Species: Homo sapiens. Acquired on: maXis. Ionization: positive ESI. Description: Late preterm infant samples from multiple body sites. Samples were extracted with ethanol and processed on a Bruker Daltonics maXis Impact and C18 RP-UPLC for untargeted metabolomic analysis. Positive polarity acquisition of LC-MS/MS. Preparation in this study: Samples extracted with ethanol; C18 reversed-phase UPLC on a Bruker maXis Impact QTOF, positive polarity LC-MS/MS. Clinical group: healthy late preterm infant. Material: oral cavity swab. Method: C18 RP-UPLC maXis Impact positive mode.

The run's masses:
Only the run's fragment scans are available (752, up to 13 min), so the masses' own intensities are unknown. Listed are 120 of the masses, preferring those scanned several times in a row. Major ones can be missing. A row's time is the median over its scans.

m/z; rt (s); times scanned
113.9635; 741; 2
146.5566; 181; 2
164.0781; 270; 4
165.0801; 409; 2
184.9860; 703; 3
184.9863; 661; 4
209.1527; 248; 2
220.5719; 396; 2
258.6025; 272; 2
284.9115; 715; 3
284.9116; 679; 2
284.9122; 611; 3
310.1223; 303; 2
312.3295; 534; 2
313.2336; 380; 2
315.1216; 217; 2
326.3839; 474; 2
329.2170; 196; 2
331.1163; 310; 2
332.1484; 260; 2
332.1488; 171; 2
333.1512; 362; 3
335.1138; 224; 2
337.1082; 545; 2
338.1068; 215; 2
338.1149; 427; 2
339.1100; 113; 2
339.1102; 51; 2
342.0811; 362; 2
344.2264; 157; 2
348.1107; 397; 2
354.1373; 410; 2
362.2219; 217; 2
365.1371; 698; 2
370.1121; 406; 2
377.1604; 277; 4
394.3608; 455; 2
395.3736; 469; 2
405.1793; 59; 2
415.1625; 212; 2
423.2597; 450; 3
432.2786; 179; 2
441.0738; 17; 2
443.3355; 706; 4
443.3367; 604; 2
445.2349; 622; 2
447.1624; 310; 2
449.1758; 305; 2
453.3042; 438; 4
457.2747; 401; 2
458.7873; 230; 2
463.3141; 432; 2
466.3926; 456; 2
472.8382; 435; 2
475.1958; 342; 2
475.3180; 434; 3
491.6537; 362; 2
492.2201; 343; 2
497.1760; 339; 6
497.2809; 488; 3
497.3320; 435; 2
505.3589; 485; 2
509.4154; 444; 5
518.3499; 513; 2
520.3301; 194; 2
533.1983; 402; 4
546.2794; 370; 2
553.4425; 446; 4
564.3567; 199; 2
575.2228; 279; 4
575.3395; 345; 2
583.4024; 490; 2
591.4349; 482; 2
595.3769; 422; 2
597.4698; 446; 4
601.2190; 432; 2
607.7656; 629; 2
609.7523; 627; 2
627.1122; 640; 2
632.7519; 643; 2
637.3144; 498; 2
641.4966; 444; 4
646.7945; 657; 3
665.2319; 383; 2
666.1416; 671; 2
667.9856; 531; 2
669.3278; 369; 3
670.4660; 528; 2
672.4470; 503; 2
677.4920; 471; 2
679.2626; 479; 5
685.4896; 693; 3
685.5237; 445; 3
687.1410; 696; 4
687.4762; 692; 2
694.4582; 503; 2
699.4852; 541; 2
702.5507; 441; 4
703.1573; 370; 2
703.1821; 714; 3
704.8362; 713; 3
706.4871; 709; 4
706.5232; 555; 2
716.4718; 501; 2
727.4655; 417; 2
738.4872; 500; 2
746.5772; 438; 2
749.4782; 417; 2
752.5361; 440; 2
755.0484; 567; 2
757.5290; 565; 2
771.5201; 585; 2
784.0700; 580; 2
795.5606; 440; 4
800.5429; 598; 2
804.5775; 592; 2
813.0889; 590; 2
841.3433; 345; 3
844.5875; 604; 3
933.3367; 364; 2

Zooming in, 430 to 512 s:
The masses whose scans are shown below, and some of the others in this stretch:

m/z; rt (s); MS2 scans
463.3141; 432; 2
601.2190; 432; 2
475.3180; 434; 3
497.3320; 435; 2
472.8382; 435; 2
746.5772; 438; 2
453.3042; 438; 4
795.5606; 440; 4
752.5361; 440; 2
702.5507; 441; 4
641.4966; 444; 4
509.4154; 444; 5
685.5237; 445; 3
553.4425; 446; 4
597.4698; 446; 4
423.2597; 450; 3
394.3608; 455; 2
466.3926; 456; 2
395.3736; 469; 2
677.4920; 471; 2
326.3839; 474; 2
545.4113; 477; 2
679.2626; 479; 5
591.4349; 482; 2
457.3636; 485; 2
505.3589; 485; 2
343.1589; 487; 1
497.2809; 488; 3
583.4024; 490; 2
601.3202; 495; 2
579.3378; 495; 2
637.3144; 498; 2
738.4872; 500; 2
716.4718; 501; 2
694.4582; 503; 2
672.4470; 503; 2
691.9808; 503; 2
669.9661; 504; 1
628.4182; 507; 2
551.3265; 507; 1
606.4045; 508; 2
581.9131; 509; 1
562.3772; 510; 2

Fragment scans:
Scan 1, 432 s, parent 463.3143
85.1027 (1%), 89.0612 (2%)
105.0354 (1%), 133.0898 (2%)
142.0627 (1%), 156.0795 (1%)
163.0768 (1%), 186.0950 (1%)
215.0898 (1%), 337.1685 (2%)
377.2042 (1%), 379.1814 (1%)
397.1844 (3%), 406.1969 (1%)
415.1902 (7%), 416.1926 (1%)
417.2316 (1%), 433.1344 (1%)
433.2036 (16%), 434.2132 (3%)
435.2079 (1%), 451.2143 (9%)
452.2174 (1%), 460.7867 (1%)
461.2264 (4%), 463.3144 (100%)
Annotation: Tentative composition C24H44N2NaO5+. This ion alone may not settle the call.

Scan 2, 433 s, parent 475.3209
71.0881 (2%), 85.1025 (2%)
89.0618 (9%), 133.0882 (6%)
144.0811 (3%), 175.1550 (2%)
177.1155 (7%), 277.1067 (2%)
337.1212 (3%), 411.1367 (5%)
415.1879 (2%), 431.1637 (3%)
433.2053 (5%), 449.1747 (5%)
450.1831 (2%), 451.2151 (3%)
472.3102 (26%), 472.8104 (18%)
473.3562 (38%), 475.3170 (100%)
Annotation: Tentative composition C27H43N2O5+. The call may need more than this one scan.

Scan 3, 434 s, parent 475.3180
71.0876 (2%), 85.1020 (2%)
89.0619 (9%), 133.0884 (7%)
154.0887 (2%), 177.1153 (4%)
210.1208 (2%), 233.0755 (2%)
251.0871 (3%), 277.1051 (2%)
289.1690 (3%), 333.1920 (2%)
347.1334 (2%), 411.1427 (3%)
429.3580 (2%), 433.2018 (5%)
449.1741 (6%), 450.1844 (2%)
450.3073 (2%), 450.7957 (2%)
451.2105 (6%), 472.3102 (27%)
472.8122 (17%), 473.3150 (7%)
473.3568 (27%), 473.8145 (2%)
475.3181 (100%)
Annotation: Tentative composition C27H43N2O5+. The call may need more than this one scan.

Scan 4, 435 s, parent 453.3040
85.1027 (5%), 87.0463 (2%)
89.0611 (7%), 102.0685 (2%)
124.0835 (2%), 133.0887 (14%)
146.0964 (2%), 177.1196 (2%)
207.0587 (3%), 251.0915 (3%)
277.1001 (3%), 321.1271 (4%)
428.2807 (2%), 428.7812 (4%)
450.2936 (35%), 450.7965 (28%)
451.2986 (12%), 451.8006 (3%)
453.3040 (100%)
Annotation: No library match. Formula: undetermined. Low-mass fragments fit 89.0611 C4H9O2+, 85.1027 C6H13+.

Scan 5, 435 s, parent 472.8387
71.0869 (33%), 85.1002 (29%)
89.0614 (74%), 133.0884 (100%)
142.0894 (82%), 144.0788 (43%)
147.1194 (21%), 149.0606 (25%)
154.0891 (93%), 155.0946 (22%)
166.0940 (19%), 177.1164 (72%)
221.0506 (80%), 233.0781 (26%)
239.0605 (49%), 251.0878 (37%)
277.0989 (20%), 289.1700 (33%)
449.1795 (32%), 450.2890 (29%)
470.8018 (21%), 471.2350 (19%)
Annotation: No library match. Formula: undetermined. Low-mass fragments fit 89.0614 C4H9O2+, 85.1002 C6H13+, 71.0869 C5H11+.

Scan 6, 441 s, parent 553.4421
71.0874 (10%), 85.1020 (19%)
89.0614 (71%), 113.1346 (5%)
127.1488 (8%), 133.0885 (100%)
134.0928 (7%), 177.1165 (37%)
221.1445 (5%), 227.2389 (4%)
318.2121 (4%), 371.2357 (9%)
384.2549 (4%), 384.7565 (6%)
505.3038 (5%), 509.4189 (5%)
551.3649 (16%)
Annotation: Composition C28H61N2O8+; not identified further. This ion alone may not settle the call. Estimated probability 0.92.
Peaks:
- m/z 71.0874 C5H11+
- m/z 85.1020 C6H13+
- m/z 113.1346 C8H17+
- m/z 127.1488 C9H19+
- m/z 227.2389 C15H31O+
- m/z 371.2357 C15H35N2O8+
- m/z 509.4189 C26H57N2O7+ (loss of C2H4O)

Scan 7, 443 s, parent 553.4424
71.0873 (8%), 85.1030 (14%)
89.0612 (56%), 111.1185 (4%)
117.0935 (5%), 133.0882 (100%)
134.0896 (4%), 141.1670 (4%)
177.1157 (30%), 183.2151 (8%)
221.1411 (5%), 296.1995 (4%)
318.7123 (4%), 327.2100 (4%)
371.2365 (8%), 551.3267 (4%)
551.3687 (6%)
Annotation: Composition C28H61N2O8+; not identified further. This ion alone may not settle the call. Estimated probability 0.94.
Peaks:
- m/z 71.0873 C5H11+
- m/z 85.1030 C6H13+
- m/z 111.1185 C8H15+
- m/z 296.1995 C20H26NO+
- m/z 327.2100 C13H31N2O7+
- m/z 371.2365 C15H35N2O8+

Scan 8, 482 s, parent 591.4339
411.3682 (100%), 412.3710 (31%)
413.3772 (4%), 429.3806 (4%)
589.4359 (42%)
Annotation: Tentative composition C35H59O7+. This scan alone may not settle the call.

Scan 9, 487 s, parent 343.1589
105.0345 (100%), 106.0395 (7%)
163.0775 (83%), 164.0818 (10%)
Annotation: Tentatively Di(propylene glycol) dibenzoate, CC(COCC(C)OC(=O)c1ccccc1)OC(=O)c1ccccc1 (C20H22O5, [M+H]+). Estimated probability 0.61. Likely class: Benzene and substituted derivatives.
Peaks:
- m/z 105.0345 C7H5O+
- m/z 163.0775 C10H11O2+
Structure candidates for C20H22O5 [M+H]+, most likely first:
- 0.61 Di(propylene glycol) dibenzoate, CC(COCC(C)OC(=O)c1ccccc1)OC(=O)c1ccccc1
- 0.11 2-(2-benzoyloxypropoxy)propyl benzoate, CC(COC(=O)c1ccccc1)OCC(C)OC(=O)c1ccccc1
- 0.10 3-(3-benzoyloxypropoxy)propyl benzoate, O=C(OCCCOCCCOC(=O)c1ccccc1)c1ccccc1
- 0.09 2-(1-benzoyloxypropan-2-yloxy)propyl benzoate, CC(COC(=O)c1ccccc1)OC(C)COC(=O)c1ccccc1
- 0.09 something else

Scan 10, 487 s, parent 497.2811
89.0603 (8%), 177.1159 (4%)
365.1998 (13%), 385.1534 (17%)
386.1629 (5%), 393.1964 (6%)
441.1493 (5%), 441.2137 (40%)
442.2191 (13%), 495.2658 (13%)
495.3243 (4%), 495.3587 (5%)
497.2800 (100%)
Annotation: Tentatively bis(2,4-ditert-butylphenyl) hydrogen phosphate, CC(C)(C)c1ccc(OP(=O)(O)Oc2ccc(C(C)(C)C)cc2C(C)(C)C)c(C(C)(C)C)c1 (C28H43O4P, [M+Na]+). Estimated probability 0.54. Likely class: Organic phosphoric acids and derivatives. This ion alone may not settle the call.
Peaks:
- m/z 385.1534 C20H27NaO4P+
- m/z 441.2137 C24H35NaO4P+ (loss of C4H8)
- m/z 497.2800 C28H43NaO4P+ precursor

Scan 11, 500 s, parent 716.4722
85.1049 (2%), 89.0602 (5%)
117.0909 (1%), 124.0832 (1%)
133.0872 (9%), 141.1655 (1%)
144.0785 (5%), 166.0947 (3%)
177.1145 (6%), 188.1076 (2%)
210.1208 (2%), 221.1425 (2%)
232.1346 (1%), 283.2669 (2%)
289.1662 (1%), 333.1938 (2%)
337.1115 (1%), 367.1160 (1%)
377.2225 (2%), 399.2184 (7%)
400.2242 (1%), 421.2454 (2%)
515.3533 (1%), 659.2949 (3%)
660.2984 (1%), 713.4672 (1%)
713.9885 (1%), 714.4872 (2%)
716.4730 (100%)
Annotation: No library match. Formula: undetermined. Low-mass fragments fit 141.1655 C10H21+, 89.0602 C4H9O2+.

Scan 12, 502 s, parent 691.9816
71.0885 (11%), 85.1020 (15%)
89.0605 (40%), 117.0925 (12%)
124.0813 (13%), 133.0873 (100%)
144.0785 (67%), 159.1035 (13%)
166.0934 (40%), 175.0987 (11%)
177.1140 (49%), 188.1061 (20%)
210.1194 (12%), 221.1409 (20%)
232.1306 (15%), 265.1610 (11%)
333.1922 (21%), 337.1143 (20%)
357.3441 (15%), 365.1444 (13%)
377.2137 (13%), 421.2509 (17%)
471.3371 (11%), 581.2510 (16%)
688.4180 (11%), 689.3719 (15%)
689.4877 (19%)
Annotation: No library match. Formula: undetermined. Low-mass fragments fit 89.0605 C4H9O2+, 85.1020 C6H13+.

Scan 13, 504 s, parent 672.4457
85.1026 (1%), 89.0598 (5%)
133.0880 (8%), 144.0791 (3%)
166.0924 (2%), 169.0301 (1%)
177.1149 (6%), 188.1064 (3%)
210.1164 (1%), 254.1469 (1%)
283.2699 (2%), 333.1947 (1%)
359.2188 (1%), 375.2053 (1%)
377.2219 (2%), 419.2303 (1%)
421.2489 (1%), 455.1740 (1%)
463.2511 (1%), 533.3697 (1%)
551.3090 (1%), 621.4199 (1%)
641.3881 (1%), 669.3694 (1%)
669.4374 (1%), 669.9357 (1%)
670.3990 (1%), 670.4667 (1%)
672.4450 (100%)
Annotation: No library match. Formula: undetermined. Low-mass fragments fit 89.0598 C4H9O2+, 85.1026 C6H13+.

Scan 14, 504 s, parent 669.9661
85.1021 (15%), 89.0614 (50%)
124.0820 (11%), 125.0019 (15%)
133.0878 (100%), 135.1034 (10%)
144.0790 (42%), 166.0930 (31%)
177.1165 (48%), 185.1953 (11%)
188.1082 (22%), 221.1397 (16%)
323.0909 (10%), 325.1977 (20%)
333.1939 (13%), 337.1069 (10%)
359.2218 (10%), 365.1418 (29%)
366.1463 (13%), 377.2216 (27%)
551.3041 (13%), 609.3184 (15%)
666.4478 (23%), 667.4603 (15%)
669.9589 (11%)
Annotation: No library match. Formula: undetermined. Low-mass fragments fit 89.0614 C4H9O2+, 85.1021 C6H13+.

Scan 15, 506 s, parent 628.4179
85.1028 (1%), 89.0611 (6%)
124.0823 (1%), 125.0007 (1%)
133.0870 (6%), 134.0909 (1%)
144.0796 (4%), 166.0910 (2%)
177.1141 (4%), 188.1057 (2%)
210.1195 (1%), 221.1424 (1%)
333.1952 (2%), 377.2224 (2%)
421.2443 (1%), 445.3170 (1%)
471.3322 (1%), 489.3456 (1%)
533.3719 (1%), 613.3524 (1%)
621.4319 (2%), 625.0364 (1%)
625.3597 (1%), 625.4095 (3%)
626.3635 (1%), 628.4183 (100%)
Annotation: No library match. Formula: undetermined. Low-mass fragments fit 89.0611 C4H9O2+, 85.1028 C6H13+.

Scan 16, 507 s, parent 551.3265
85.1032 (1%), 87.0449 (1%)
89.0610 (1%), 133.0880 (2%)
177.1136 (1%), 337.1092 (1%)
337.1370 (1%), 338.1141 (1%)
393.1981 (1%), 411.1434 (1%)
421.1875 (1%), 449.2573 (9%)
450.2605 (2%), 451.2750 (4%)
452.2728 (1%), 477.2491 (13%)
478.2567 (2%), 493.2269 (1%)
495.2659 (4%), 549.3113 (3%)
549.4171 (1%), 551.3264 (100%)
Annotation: Likely formula C33H43FN2O4 ([M+H]+, ion C33H44FN2O4+). This scan alone may not settle the call. Estimated probability 0.71.
Peaks:
- m/z 85.1032 C6H13+
- m/z 87.0449 C4H7O2+
- m/z 337.1370 C20H18FN2O2+
- m/z 393.1981 C24H26FN2O2+
- m/z 452.2728 C32H35FN+
- m/z 477.2491 C30H34FO4+ (loss of C3H10N2)
- m/z 495.2659 C29H36FN2O4+ (loss of C4H8)
- m/z 551.3264 C33H44FN2O4+ precursor
Structure candidates for C33H43FN2O4 [M+H]+, most likely first:
- 0.27 Cc1nc2c(cc(C3CCC(C)(C)CC3)n2C)c(-c2cc(F)c3c(c2C)CCCO3)c1C(OC(C)(C)C)C(=O)O
- 0.73 something else

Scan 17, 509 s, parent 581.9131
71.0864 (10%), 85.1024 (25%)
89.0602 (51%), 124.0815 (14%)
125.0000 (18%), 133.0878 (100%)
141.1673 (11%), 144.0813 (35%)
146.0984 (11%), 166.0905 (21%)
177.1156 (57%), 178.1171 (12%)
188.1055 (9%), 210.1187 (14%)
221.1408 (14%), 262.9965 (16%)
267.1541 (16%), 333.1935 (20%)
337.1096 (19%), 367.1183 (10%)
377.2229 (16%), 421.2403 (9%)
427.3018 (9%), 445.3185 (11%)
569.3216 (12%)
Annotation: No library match. Formula: undetermined. Low-mass fragments fit 89.0602 C4H9O2+, 85.1024 C6H13+, 71.0864 C5H11+.

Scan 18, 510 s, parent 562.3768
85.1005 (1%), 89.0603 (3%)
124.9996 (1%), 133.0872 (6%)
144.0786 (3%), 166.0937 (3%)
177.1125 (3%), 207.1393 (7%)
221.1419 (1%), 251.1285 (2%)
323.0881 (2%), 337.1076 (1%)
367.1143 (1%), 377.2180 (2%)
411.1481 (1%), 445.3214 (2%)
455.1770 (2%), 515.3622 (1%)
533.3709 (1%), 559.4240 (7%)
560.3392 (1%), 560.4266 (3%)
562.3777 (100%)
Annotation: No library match. Formula: undetermined. Low-mass fragments fit 89.0603 C4H9O2+, 85.1005 C6H13+.

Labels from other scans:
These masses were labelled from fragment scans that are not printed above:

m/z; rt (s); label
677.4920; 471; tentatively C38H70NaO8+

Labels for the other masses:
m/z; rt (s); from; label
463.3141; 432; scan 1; tentatively C24H44N2NaO5+
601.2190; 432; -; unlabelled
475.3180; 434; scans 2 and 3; tentatively C27H43N2O5+
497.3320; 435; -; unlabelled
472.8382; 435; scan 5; unlabelled
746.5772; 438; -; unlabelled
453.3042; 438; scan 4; unlabelled
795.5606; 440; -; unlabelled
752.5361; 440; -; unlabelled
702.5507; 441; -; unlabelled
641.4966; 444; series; likely a PEG-type polymer or detergent, in a series with steps of C2H4O
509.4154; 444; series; likely a PEG-type polymer or detergent, in a series with steps of C2H4O
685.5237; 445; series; likely a PEG-type polymer or detergent, in a series with steps of C2H4O
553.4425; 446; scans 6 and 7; probably C28H61N2O8+
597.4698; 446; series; likely a PEG-type polymer or detergent, in a series with steps of C2H4O
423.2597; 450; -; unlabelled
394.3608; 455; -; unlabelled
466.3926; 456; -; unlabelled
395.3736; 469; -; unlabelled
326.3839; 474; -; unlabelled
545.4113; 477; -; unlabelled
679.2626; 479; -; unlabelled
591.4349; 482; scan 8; tentatively C35H59O7+
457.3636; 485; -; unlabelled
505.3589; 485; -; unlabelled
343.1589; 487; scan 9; tentatively Di(propylene glycol) dibenzoate, C20H22O5 [M+H]+, usually a lab contaminant
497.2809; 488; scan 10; tentatively bis(2,4-ditert-butylphenyl) hydrogen phosphate, C28H43O4P [M+Na]+, usually a lab contaminant
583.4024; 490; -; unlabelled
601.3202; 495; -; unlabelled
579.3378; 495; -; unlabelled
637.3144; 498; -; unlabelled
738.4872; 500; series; likely a PEG-type polymer or detergent, in a series with steps of C2H4O
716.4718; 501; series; likely a PEG-type polymer or detergent, in a series with steps of C2H4O
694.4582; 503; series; likely a PEG-type polymer or detergent, in a series with steps of C2H4O
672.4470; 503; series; likely a PEG-type polymer or detergent, in a series with steps of C2H4O
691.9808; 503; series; likely a PEG-type polymer or detergent, in a series with steps of C2H4O
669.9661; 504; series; likely a PEG-type polymer or detergent, in a series with steps of C2H4O
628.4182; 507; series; likely a PEG-type polymer or detergent, in a series with steps of C2H4O
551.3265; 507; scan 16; probably C33H43FN2O4 [M+H]+
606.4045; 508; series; likely a PEG-type polymer or detergent, in a series with steps of C2H4O
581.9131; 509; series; likely a PEG-type polymer or detergent, in a series with steps of C2H4O
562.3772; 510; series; likely a PEG-type polymer or detergent, in a series with steps of C2H4O